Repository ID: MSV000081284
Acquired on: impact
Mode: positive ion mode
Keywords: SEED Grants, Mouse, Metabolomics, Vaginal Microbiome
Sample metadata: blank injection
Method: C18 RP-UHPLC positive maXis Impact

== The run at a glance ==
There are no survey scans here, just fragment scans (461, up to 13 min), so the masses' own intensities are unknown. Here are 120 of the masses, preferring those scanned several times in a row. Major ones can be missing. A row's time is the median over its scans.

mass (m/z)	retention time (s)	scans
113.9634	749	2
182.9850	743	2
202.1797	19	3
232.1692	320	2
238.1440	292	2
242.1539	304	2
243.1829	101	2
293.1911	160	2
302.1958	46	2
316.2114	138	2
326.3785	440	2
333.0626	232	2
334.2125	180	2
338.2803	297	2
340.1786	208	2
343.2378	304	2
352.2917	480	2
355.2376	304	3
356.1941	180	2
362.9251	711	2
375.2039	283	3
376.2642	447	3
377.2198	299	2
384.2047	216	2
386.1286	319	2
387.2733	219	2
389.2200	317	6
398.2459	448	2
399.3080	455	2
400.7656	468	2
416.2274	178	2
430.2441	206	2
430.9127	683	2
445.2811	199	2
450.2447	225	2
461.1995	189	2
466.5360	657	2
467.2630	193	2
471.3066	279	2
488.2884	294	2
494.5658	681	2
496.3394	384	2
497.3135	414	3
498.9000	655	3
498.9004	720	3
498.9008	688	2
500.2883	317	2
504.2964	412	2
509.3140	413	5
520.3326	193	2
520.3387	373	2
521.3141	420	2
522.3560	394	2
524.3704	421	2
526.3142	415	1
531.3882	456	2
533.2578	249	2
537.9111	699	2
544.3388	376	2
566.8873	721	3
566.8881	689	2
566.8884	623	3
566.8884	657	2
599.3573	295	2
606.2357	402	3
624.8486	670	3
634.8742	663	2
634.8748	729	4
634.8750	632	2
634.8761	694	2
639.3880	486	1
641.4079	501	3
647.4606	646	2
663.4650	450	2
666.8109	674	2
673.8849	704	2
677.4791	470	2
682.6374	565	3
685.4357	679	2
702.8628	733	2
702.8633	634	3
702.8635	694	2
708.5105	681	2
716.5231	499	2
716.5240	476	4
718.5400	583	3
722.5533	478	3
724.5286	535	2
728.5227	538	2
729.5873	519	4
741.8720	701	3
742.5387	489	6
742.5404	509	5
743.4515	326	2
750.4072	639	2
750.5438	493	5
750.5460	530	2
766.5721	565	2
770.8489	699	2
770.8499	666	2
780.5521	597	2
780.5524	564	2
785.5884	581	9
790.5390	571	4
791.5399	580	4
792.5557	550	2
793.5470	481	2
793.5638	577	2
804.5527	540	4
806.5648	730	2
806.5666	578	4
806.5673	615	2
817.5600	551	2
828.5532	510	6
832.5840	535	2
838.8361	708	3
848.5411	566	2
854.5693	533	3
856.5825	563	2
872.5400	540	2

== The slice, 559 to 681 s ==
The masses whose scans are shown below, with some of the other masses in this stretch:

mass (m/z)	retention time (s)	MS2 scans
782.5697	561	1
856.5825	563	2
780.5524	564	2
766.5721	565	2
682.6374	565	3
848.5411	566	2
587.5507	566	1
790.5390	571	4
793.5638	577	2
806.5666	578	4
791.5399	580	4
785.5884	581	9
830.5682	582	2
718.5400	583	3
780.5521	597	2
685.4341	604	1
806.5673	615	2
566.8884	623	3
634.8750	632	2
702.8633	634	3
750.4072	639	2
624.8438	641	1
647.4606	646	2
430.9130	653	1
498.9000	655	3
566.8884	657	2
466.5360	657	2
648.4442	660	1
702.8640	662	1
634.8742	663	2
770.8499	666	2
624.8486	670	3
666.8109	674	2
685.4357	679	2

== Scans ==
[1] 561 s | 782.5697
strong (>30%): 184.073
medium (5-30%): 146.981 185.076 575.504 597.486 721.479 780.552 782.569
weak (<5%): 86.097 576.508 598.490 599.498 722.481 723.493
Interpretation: Tentative composition C44H81NO8P+. (p = 0.70).
Peak assignments:
  m/z 184.073 C5H15NO4P+
  m/z 575.504 C37H67O4+
  m/z 782.569 precursor

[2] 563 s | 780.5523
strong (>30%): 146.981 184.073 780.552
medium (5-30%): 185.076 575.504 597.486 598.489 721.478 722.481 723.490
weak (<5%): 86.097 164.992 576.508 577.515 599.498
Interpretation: Tentative composition C42H80NNaO8P+. (p = 0.62).
Peak assignments:
  m/z 86.097 C5H12N+
  m/z 146.981 C2H5NaO4P+
  m/z 575.504 C37H67O4+
  m/z 721.478 C39H71NaO8P+ loss of C3H9N
  m/z 723.490 C39H73NaO8P+ loss of C3H7N
  m/z 780.552 precursor

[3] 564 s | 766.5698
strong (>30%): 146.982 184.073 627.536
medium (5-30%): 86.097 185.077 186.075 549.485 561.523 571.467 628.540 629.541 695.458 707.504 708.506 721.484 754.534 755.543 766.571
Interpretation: Tentative composition C44H81NO7P+. This scan alone may not settle the call. (p = 0.76).
Peak assignments:
  m/z 86.097 C5H12N+
  m/z 184.073 C5H15NO4P+
  m/z 549.485 C35H65O4+
  m/z 561.523 C37H69O3+
  m/z 627.536 C41H71O4+
  m/z 707.504 C41H72O7P+ loss of C3H9N
  m/z 708.506 C41H73O7P+•
  m/z 766.571 precursor

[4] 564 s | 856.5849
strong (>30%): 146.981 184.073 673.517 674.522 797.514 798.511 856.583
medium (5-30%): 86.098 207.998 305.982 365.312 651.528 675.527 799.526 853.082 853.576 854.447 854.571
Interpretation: A weak lead: PC 40:6, C48H84NO8P, [M+Na]+. (p = 0.54).
Peak assignments:
  m/z 146.981 C2H5NaO4P+
  m/z 207.998 C3H8NNaO6P+
  m/z 798.511 C45H76NaO8P+•
  m/z 856.583 precursor

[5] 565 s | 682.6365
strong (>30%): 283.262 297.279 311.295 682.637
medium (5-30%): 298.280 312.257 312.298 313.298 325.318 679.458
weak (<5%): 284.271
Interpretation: Tentative composition C42H84NO5+. (p = 0.64).
Peak assignments:
  m/z 283.262 C18H35O2+
  m/z 297.279 C19H37O2+
  m/z 311.295 C20H39O2+
  m/z 682.637 precursor

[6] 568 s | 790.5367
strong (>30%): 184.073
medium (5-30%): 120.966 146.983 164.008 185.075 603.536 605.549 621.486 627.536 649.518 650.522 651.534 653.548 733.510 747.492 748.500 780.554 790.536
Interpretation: Tentative composition C45H77NO8P+. This scan alone may not settle the call. (p = 0.69).
Peak assignments:
  m/z 184.073 C5H15NO4P+
  m/z 603.536 C39H71O4+
  m/z 605.549 C39H73O4+
  m/z 627.536 C41H71O4+
  m/z 649.518 C43H69O4+
  m/z 651.534 C43H71O4+
  m/z 653.548 C43H73O4+
  m/z 747.492 C43H72O8P+ loss of C2H5N
  m/z 790.536 precursor

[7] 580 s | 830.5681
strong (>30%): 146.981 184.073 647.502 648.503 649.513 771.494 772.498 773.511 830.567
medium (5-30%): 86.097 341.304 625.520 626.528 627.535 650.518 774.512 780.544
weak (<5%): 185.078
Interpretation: Ion formula C46H82NNaO8P+; adduct and structure open. (p = 0.94).
Peak assignments:
  m/z 86.097 C5H12N+
  m/z 146.981 C2H5NaO4P+
  m/z 341.304 C21H41O3+
  m/z 625.520 C41H69O4+
  m/z 627.535 C41H71O4+
  m/z 771.494 C43H73NaO8P+ loss of C3H9N
  m/z 772.498 C43H74NaO8P+•
  m/z 830.567 precursor

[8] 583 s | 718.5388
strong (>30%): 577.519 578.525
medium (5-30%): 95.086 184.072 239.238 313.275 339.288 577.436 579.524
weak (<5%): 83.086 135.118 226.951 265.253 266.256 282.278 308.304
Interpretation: Ion formula C39H77NO8P+; adduct and structure open. (p = 1.00).
Peak assignments:
  m/z 95.086 C7H11+
  m/z 184.072 C5H15NO4P+
  m/z 339.288 C21H39O3+
  m/z 577.519 C37H69O4+
  m/z 578.525 C33H73NO4P+

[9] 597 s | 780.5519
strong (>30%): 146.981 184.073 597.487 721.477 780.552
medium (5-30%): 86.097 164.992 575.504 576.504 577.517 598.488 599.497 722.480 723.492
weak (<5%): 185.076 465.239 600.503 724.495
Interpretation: Tentative composition C42H80NNaO8P+. (p = 0.62).
Peak assignments:
  m/z 86.097 C5H12N+
  m/z 146.981 C2H5NaO4P+
  m/z 164.992 C2H7NaO5P+
  m/z 465.239 C23H39NaO6P+
  m/z 575.504 C37H67O4+
  m/z 721.477 C39H71NaO8P+ loss of C3H9N
  m/z 723.492 C39H73NaO8P+ loss of C3H7N
  m/z 780.552 precursor

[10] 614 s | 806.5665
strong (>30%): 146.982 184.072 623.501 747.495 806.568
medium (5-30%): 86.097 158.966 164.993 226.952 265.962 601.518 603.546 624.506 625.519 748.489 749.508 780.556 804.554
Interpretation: Ion formula C46H81NO8P+; adduct and structure open. (p = 0.95). Likely class: Glycerophospholipids.
Peak assignments:
  m/z 184.072 C5H15NO4P+
  m/z 601.518 C39H69O4+
  m/z 747.495 C43H72O8P+ loss of C3H9N
  m/z 748.489 C42H71NO8P+ loss of C4H10
  m/z 749.508 C43H74O8P+ loss of C3H7N
  m/z 780.556 C44H79NO8P+ loss of C2H2
  m/z 806.568 precursor

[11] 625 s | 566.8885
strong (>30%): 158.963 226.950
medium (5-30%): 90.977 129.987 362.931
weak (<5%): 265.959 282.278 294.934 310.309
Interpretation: Likely salt cluster ion. (p = 0.80)

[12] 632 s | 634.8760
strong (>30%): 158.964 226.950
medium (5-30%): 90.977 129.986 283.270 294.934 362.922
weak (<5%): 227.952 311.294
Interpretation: Likely salt cluster ion. (p = 0.80)

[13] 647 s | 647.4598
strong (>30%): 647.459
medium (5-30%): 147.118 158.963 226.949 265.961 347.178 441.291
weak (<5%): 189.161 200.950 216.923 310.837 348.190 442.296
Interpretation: C42H64O3P+; most likely C42H63O3P as [M+H]+. No structure assigned.

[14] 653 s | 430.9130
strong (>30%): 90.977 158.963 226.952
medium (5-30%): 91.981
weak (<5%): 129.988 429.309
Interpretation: Likely salt cluster ion. (p = 0.80)

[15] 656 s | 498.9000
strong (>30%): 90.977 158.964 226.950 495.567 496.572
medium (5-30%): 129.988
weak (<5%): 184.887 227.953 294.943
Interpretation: Likely salt cluster ion. (p = 0.80)

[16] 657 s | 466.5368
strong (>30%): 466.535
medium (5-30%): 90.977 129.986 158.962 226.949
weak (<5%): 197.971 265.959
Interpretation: Likely inorganic or metal-containing ion. (p = 0.80)

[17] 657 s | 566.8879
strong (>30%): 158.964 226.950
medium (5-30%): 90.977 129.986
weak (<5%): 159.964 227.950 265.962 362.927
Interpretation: Likely salt cluster ion. (p = 0.80)

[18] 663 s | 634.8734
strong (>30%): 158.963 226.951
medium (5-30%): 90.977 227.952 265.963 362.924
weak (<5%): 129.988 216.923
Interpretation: Likely salt cluster ion. (p = 0.80)

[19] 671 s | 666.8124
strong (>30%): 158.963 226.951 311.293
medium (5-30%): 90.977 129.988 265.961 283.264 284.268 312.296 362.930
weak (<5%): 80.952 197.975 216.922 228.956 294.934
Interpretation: Likely inorganic or metal-containing ion. (p = 0.80)

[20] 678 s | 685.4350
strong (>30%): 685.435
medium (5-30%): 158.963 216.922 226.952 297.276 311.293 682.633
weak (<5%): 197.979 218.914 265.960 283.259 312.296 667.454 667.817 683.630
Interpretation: Ion formula C42H63NaO4P+; adduct and structure open. This ion alone may not settle the call.

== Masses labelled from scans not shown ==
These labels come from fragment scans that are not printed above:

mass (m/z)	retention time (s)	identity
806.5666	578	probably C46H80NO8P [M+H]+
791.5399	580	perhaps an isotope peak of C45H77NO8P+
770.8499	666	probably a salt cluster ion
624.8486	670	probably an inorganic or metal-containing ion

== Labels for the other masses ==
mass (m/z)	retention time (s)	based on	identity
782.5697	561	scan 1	tentatively C44H81NO8P+
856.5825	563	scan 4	tentatively PC 40:6, C48H84NO8P [M+Na]+
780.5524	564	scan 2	tentatively C42H80NNaO8P+
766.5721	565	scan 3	tentatively C44H81NO7P+
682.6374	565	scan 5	tentatively C42H84NO5+
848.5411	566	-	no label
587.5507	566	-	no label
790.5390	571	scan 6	tentatively C45H77NO8P+
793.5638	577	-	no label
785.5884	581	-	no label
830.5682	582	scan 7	C46H82NNaO8P+
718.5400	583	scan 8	C39H77NO8P+
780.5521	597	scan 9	tentatively C42H80NNaO8P+
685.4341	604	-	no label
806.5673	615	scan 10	C46H81NO8P+
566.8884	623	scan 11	probably a salt cluster ion
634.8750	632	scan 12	probably a salt cluster ion
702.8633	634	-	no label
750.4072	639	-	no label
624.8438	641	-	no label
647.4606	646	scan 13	probably C42H63O3P [M+H]+
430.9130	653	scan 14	probably a salt cluster ion
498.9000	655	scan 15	probably a salt cluster ion
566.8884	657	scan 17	probably a salt cluster ion
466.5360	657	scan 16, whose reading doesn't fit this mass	no label
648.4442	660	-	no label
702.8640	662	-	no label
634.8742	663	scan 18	probably a salt cluster ion
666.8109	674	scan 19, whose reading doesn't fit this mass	no label
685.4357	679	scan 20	probably C42H63NaO4P+